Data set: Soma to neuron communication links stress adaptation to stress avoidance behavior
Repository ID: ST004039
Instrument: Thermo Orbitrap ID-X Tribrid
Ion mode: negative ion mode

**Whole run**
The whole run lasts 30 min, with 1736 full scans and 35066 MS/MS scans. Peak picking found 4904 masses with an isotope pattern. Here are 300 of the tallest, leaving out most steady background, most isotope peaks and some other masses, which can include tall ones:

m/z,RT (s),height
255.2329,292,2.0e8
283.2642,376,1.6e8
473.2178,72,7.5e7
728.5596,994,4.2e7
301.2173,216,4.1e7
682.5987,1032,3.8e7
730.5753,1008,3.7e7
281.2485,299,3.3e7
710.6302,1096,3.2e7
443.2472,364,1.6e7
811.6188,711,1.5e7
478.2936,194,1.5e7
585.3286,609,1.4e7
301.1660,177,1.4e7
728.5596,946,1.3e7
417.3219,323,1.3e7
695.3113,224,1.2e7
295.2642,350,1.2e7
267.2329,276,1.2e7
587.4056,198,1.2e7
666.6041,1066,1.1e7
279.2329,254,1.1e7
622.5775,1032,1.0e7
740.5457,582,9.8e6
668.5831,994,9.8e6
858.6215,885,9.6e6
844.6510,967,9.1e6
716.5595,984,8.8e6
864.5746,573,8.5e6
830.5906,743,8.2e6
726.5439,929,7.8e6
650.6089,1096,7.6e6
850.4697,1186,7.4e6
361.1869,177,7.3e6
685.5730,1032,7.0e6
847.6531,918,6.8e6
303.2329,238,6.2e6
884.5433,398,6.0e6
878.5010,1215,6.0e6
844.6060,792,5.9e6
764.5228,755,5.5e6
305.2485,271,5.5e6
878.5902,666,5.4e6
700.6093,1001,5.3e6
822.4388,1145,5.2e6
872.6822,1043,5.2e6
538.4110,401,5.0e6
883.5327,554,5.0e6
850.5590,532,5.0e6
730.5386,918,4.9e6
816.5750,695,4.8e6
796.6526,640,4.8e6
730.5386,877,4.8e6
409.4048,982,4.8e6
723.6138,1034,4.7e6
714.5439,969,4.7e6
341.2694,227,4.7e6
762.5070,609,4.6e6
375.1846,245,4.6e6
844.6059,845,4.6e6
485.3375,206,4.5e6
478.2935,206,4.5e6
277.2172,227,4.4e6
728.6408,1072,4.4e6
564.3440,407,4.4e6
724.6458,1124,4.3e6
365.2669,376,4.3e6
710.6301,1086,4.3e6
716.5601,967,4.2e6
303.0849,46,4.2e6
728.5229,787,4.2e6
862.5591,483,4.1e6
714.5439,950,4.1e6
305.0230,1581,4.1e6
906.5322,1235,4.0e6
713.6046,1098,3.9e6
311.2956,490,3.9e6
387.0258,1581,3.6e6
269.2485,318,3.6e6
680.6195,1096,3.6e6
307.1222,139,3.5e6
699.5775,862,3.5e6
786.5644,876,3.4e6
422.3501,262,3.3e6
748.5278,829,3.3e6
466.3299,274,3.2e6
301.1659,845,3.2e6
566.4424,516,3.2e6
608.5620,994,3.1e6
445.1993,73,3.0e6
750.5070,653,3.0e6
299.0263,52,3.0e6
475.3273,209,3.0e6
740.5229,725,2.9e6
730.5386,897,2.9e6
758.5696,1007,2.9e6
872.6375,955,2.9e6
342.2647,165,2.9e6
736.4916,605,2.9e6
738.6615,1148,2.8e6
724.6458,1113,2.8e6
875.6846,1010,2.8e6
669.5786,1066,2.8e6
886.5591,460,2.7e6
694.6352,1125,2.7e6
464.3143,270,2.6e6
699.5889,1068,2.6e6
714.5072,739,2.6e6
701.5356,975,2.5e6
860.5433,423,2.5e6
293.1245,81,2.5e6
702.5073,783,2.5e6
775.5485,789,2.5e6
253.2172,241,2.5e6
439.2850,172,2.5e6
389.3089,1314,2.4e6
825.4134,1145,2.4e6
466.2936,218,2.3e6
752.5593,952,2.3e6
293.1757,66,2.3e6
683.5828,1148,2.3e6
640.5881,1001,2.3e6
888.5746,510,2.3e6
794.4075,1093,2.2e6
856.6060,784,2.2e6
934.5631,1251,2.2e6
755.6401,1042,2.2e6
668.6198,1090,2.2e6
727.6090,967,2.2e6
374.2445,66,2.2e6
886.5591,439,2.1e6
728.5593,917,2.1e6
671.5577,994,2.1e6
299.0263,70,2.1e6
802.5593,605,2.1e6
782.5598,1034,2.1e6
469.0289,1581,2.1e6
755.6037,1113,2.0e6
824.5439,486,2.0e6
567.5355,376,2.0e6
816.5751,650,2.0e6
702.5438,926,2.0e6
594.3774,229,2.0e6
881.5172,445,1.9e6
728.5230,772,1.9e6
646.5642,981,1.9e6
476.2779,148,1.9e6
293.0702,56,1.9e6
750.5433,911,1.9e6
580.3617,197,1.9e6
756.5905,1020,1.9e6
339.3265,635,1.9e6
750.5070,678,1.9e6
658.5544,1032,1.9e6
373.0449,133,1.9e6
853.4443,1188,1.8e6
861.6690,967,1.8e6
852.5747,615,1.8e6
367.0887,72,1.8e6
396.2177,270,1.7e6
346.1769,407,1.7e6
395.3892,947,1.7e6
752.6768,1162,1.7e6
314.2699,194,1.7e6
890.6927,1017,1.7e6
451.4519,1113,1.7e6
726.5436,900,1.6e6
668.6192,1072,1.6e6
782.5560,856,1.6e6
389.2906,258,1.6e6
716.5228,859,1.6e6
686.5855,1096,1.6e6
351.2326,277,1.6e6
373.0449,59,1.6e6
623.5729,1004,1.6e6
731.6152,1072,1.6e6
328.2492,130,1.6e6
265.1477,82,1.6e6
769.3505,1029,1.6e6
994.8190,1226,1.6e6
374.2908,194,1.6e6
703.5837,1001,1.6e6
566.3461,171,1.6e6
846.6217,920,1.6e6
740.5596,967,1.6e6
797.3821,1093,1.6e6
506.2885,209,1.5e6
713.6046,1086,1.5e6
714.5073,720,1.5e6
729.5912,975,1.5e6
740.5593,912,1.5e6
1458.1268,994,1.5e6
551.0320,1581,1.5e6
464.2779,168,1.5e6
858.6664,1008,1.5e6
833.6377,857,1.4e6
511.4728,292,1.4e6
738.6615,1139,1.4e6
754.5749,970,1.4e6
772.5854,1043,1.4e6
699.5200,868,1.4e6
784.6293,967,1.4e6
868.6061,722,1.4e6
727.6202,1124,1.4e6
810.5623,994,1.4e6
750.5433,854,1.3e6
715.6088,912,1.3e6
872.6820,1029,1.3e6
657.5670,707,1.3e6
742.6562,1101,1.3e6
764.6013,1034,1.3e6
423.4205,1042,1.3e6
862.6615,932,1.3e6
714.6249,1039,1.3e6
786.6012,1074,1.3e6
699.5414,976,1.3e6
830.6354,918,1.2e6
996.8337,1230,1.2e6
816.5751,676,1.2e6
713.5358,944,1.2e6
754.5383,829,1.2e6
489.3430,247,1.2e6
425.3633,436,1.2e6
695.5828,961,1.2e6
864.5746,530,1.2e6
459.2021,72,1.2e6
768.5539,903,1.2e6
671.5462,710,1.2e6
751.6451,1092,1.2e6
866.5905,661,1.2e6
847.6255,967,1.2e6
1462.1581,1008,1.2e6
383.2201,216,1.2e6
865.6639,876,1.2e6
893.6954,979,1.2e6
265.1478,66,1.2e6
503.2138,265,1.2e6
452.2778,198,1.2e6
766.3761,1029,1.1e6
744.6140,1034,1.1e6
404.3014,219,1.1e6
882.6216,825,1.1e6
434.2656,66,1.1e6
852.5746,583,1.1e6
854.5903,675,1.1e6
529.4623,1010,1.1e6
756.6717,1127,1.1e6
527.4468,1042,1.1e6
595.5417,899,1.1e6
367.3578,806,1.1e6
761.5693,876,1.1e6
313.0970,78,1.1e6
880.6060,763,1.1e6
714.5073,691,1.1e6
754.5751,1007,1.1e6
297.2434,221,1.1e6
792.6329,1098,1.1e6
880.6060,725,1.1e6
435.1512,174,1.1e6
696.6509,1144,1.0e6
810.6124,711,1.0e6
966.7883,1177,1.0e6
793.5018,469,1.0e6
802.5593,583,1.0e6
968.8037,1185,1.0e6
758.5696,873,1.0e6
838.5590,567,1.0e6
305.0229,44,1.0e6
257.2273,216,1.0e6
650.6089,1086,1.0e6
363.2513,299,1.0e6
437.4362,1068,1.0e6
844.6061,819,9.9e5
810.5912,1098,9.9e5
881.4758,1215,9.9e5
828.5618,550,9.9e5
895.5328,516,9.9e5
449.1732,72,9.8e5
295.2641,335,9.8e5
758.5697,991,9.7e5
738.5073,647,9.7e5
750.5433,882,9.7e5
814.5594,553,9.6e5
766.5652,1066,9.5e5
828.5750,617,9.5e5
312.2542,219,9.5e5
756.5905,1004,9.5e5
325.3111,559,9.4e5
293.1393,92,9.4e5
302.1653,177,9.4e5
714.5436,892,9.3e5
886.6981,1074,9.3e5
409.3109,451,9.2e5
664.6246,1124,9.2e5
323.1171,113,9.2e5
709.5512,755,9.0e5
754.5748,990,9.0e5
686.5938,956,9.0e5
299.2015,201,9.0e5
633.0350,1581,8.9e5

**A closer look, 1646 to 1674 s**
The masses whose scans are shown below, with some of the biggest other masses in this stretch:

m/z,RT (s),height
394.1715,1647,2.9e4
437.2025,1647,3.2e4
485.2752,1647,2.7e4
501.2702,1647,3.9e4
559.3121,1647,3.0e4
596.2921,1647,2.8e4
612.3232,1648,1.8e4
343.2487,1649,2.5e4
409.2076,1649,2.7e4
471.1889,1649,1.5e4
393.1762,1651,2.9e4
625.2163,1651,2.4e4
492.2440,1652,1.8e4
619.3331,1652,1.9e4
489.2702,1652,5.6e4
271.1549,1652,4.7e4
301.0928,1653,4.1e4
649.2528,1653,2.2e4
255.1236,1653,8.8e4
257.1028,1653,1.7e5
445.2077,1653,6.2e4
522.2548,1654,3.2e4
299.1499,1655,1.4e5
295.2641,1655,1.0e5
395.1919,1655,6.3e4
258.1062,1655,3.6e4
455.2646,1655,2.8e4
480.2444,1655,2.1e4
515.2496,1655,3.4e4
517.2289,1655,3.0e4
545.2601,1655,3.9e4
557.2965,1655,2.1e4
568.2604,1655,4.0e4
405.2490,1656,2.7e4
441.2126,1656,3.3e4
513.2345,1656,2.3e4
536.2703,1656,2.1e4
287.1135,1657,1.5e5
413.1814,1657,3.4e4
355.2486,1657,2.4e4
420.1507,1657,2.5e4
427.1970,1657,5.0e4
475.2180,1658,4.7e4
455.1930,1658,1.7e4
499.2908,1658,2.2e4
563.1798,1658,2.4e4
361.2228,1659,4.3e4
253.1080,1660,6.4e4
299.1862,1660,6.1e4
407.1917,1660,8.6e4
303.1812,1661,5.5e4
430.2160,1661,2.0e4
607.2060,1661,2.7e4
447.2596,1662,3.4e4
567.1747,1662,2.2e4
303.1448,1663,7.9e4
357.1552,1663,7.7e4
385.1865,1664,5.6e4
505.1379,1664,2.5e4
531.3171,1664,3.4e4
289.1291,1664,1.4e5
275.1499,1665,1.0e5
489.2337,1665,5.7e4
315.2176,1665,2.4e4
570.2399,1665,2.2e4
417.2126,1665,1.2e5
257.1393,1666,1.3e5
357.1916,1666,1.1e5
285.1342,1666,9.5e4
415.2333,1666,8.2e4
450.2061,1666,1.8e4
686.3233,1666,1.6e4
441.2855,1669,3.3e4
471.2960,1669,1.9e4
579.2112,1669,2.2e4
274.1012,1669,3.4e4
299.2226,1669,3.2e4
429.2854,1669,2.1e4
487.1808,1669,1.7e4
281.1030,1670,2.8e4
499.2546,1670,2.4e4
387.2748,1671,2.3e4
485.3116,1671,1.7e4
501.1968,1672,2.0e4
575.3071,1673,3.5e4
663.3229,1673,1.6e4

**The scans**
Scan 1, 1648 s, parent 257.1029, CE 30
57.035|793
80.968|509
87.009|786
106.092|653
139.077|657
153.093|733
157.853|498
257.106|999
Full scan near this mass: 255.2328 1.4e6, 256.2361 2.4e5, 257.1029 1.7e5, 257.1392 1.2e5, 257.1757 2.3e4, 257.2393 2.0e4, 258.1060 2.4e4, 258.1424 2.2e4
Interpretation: Tentative composition C12H17O6-. Estimated probability 0.74. The spectrum may be mixed.
Assigned peaks: 257.106 = precursor; 153.093 = C9H13O2-; 139.077 = C8H11O2-; 87.009 = C3H3O3-; 57.035 = C3H5O-

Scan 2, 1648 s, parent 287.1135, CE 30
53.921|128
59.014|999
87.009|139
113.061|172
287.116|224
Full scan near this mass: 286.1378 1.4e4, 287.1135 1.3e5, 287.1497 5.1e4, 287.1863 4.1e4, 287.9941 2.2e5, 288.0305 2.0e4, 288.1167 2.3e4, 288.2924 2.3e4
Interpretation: Tentative composition C13H19O7-. Estimated probability 0.87.
Assigned peaks: 287.116 = precursor; 113.061 = C6H9O2-; 87.009 = C3H3O3-; 59.014 = C2H3O2-

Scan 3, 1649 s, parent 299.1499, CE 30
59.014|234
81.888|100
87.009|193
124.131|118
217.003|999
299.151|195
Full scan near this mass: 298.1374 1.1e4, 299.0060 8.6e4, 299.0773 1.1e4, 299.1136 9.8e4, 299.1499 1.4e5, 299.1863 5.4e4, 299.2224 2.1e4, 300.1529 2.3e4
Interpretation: Tentative composition C15H23O6-. This ion alone may not settle the call. Much of the strong signal is not assigned to this ion. The spectrum may be mixed.

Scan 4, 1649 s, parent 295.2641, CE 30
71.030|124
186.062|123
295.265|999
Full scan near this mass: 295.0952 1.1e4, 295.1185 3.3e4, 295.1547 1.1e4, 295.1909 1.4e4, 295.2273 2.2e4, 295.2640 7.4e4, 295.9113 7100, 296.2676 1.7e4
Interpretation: Tentative composition C19H35O2-. This scan alone may not settle the call. The spectrum may be mixed.

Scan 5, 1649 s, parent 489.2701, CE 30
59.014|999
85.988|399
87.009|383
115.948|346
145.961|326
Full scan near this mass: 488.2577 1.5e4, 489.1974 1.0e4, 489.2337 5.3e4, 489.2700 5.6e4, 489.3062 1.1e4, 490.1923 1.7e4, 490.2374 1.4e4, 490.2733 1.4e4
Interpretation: Tentative composition C24H41O10-. Estimated probability 0.72. The spectrum may be mixed.
Assigned peaks: 87.009 = C3H3O3-; 59.014 = C2H3O2-

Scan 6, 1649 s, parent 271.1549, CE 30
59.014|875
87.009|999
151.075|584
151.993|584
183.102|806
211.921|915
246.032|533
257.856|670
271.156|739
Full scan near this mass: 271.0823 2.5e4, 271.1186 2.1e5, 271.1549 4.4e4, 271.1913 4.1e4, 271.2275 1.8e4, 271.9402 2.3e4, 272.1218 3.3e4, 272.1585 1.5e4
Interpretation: Ion formula C14H23O5-; adduct and structure open. This scan alone may not settle the call. The spectrum may be mixed.

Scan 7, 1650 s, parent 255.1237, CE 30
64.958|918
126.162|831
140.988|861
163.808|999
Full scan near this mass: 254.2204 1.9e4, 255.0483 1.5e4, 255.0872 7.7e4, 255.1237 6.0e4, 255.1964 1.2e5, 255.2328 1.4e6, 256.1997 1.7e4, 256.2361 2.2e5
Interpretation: Tentative composition C13H19O5-. This scan alone may not settle the call. The spectrum may be mixed.

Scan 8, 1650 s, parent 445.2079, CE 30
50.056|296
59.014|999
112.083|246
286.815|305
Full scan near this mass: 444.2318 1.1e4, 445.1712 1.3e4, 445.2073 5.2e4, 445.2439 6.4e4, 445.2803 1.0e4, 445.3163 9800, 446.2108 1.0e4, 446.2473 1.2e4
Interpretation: Tentative composition C21H33O10-. This scan alone may not settle the call. Estimated probability 0.88. The spectrum may be mixed.
Assigned peaks: 59.014 = C2H3O2-

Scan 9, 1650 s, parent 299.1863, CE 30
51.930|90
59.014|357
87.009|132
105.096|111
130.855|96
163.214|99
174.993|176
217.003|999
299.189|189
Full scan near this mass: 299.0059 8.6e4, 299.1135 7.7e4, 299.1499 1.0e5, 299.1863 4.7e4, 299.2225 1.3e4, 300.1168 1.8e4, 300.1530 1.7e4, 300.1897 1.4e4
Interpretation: Tentative composition C16H27O5-. This ion alone may not settle the call. Much of the strong signal is not assigned to this ion. The spectrum may be mixed.

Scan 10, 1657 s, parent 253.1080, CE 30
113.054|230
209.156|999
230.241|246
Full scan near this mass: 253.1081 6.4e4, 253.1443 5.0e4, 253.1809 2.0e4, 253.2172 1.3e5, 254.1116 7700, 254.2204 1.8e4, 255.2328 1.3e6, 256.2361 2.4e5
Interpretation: Tentative composition C13H17O5-. This ion alone may not settle the call. The spectrum may be mixed.

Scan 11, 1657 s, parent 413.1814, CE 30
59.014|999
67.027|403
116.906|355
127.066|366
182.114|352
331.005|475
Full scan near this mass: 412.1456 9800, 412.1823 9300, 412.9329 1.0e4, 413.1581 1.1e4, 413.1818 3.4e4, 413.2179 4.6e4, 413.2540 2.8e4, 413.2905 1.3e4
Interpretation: Tentative composition C20H29O9-. This ion alone may not settle the call. Much of the strong signal is not assigned to this ion. The spectrum may be mixed.

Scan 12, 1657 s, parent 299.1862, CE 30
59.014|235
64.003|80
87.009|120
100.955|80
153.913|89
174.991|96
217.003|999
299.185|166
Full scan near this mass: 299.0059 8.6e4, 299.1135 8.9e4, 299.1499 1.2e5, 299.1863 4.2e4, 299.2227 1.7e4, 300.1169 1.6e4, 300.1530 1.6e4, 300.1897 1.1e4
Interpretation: Ion formula C16H27O5-; adduct and structure open. This ion alone may not settle the call. Much of the strong signal is not assigned to this ion. The spectrum may be mixed.

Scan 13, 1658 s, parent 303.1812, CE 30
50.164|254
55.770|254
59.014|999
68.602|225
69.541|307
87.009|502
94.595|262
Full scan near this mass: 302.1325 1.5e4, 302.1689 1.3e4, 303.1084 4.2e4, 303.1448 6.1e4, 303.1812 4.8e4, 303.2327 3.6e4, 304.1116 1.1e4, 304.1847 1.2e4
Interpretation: Tentative composition C15H27O6-. Estimated probability 0.60. The spectrum may be mixed.
Assigned peaks: 87.009 = C3H3O3-; 59.014 = C2H3O2-

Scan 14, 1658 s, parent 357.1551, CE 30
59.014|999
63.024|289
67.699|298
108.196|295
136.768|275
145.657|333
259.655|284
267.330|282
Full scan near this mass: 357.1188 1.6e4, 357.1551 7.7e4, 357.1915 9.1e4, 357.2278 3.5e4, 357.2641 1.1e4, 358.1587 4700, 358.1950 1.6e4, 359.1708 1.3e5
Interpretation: Tentative composition C17H25O8-. Much of the strong signal is not assigned to this ion. The spectrum may be mixed.

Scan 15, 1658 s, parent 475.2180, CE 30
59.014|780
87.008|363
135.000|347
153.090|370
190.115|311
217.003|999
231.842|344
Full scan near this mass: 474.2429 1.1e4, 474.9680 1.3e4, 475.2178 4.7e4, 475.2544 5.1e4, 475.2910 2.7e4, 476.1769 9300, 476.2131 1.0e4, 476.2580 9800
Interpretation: Tentative composition C22H35O11-. This ion alone may not settle the call. Much of the strong signal is not assigned to this ion. The spectrum may be mixed.

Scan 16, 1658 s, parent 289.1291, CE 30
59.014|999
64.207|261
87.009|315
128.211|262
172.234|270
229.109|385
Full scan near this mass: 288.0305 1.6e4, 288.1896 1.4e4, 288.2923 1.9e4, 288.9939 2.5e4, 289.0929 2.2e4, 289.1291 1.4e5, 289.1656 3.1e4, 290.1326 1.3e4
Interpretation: Ion formula C13H21O7-; adduct and structure open. Estimated probability 0.98.
Assigned peaks: 229.109 = C11H17O5- loss of C2H4O2; 87.009 = C3H3O3-; 59.014 = C2H3O2-

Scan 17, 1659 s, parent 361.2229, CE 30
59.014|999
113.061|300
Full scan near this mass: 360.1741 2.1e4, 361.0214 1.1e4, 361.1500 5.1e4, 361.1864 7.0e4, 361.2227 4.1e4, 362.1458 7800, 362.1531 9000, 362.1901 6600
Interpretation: Ion formula C18H33O7-; adduct and structure open. Estimated probability 0.98. The spectrum may be mixed.
Assigned peaks: 113.061 = C6H9O2-; 59.014 = C2H3O2-

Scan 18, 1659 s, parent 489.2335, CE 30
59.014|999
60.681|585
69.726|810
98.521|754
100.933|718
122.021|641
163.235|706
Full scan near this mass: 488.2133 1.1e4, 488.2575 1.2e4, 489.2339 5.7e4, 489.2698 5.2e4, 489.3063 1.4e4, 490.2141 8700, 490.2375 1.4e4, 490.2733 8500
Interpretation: Tentative composition C23H37O11-. This ion alone may not settle the call. Much of the strong signal is not assigned to this ion. The spectrum may be mixed.

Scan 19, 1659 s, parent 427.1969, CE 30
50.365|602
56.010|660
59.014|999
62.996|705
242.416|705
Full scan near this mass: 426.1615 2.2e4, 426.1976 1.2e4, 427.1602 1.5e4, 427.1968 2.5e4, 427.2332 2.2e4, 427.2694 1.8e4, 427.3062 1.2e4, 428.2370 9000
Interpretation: Tentative composition C21H31O9-. This ion alone may not settle the call. Much of the strong signal is not assigned to this ion. The spectrum may be mixed.

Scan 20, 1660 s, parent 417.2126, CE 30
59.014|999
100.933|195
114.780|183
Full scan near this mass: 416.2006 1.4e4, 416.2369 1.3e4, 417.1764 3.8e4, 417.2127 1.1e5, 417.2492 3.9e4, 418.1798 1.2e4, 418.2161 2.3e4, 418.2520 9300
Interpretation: Ion formula C20H33O9-; adduct and structure open. This scan alone may not settle the call. Estimated probability 0.96.
Assigned peaks: 59.014 = C2H3O2-

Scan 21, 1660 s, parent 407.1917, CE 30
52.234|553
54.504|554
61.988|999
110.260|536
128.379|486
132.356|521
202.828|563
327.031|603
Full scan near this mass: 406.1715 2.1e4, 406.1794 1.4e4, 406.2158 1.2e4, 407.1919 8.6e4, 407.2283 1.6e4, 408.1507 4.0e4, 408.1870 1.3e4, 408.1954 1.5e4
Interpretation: Tentative composition C18H31O10-. This scan alone may not settle the call. Much of the strong signal is not assigned to this ion.

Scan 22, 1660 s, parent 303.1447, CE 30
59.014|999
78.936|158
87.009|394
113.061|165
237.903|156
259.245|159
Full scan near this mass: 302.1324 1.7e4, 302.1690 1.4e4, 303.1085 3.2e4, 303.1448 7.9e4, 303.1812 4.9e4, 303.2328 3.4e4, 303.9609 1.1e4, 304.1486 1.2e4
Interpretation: Tentative composition C14H23O7-. Estimated probability 0.57. The spectrum may be mixed.
Assigned peaks: 113.061 = C6H9O2-; 87.009 = C3H3O3-; 59.014 = C2H3O2-

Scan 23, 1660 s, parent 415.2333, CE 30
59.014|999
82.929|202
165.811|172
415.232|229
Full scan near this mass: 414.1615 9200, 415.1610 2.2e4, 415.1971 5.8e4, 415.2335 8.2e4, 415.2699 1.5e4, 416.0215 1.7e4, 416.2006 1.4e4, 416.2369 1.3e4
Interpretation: Tentative composition C21H35O8-. Estimated probability 0.86. The spectrum may be mixed.
Assigned peaks: 415.232 = precursor; 59.014 = C2H3O2-

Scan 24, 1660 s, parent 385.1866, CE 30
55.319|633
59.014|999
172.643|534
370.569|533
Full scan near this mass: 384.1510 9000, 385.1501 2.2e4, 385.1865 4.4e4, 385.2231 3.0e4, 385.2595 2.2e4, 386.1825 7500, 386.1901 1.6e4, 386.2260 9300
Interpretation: Ion formula C19H29O8-; adduct and structure open. This scan alone may not settle the call. Much of the strong signal is not assigned to this ion. The spectrum may be mixed.

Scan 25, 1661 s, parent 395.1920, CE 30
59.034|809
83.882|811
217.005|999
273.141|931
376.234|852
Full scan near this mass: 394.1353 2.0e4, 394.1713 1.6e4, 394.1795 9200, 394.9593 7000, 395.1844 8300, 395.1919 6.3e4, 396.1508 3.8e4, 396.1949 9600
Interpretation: Tentative composition C17H31O10-. This ion alone may not settle the call. Much of the strong signal is not assigned to this ion.

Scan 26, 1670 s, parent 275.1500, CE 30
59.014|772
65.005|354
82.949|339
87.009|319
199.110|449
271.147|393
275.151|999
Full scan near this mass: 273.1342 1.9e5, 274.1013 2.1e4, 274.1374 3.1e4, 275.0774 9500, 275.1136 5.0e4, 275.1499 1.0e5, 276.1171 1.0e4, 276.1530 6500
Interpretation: Ion formula C13H23O6-; adduct and structure open. This scan alone may not settle the call.

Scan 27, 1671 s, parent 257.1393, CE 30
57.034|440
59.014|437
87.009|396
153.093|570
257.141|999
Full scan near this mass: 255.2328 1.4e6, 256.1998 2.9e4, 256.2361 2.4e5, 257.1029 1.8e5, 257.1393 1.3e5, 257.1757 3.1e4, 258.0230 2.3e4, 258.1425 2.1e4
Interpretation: Ion formula C13H21O5-; adduct and structure open. Estimated probability 0.99.
Assigned peaks: 257.141 = precursor; 153.093 = C9H13O2-; 87.009 = C3H3O3-; 59.014 = C2H3O2-; 57.034 = C3H5O-

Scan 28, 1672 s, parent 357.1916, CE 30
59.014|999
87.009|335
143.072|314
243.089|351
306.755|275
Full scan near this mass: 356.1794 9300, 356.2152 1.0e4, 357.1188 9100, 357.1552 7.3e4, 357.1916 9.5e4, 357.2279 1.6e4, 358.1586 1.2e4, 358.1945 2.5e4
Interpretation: Ion formula C18H29O7-; adduct and structure open. Estimated probability 0.96.
Assigned peaks: 143.072 = C7H11O3-; 87.009 = C3H3O3-; 59.014 = C2H3O2-

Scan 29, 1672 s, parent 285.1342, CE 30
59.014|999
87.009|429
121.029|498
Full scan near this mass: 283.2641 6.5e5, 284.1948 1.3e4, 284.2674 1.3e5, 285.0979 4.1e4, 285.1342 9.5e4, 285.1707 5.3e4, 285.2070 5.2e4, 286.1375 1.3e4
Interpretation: Ion formula C14H21O6-; adduct and structure open. Estimated probability 0.99.
Assigned peaks: 121.029 = C7H5O2-; 87.009 = C3H3O3-; 59.014 = C2H3O2-

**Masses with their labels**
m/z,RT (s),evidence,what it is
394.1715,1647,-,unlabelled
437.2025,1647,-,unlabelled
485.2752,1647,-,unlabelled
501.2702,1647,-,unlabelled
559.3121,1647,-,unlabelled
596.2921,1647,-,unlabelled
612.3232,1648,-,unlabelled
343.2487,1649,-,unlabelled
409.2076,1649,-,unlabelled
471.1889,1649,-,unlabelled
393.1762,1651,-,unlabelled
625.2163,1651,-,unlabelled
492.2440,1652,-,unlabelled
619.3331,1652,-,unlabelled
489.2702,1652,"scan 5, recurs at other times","tentatively C24H41O10- (the spectrum may be mixed) (perhaps background, or a peak's tail)"
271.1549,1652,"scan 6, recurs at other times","probably C14H23O5- (the spectrum may be mixed) (perhaps background, or a peak's tail)"
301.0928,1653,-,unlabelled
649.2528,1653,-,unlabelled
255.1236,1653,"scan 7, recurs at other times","tentatively C13H19O5- (the spectrum may be mixed) (perhaps background, or a peak's tail)"
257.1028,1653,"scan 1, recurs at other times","tentatively C12H17O6- (the spectrum may be mixed) (perhaps background, or a peak's tail)"
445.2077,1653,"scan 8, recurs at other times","tentatively C21H33O10- (the spectrum may be mixed) (perhaps background, or a peak's tail)"
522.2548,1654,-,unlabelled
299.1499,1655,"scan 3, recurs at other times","tentatively C15H23O6- (the spectrum may be mixed) (perhaps background, or a peak's tail)"
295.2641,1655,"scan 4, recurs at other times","tentatively C19H35O2- (the spectrum may be mixed) (perhaps background, or a peak's tail)"
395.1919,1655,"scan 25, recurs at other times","tentatively C17H31O10- (the spectrum may be mixed) (perhaps background, or a peak's tail)"
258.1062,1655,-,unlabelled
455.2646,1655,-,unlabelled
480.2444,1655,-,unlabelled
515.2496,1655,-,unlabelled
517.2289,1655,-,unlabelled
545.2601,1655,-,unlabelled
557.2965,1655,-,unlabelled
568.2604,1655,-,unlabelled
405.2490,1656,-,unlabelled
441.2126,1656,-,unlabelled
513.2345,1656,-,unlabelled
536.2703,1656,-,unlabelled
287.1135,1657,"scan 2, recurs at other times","tentatively C13H19O7- (perhaps background, or a peak's tail)"
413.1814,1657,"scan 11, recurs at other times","tentatively C20H29O9- (the spectrum may be mixed) (perhaps background, or a peak's tail)"
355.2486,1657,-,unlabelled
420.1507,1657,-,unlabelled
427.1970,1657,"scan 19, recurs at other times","tentatively C21H31O9- (the spectrum may be mixed) (perhaps background, or a peak's tail)"
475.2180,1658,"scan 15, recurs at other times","tentatively C22H35O11- (the spectrum may be mixed) (perhaps background, or a peak's tail)"
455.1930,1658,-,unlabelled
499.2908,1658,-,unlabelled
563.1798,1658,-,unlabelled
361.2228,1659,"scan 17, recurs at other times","C18H33O7- (the spectrum may be mixed) (perhaps background, or a peak's tail)"
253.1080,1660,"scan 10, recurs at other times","tentatively C13H17O5- (the spectrum may be mixed) (perhaps background, or a peak's tail)"
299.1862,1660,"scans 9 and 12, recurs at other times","tentatively C16H27O5- (the spectrum may be mixed) (perhaps background, or a peak's tail)"
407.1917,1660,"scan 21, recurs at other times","tentatively C18H31O10- (the spectrum may be mixed) (perhaps background, or a peak's tail)"
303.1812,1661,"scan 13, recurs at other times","tentatively C15H27O6- (the spectrum may be mixed) (perhaps background, or a peak's tail)"
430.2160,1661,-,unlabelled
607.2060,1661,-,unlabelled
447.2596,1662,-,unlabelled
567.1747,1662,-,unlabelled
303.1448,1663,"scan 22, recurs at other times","tentatively C14H23O7- (the spectrum may be mixed) (perhaps background, or a peak's tail)"
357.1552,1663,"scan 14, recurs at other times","tentatively C17H25O8- (the spectrum may be mixed) (perhaps background, or a peak's tail)"
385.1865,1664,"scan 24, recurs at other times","probably C19H29O8- (the spectrum may be mixed) (perhaps background, or a peak's tail)"
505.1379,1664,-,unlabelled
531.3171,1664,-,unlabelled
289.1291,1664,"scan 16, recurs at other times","C13H21O7- (perhaps background, or a peak's tail)"
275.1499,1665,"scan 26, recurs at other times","probably C13H23O6- (perhaps background, or a peak's tail)"
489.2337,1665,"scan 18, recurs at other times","tentatively C23H37O11- (the spectrum may be mixed) (perhaps background, or a peak's tail)"
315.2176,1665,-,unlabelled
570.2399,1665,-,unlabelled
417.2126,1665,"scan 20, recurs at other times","probably C20H33O9- (perhaps background, or a peak's tail)"
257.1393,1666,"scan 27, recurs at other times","C13H21O5- (perhaps background, or a peak's tail)"
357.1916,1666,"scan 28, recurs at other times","C18H29O7- (perhaps background, or a peak's tail)"
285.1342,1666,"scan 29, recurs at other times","C14H21O6- (perhaps background, or a peak's tail)"
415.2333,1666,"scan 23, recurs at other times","tentatively C21H35O8- (the spectrum may be mixed) (perhaps background, or a peak's tail)"
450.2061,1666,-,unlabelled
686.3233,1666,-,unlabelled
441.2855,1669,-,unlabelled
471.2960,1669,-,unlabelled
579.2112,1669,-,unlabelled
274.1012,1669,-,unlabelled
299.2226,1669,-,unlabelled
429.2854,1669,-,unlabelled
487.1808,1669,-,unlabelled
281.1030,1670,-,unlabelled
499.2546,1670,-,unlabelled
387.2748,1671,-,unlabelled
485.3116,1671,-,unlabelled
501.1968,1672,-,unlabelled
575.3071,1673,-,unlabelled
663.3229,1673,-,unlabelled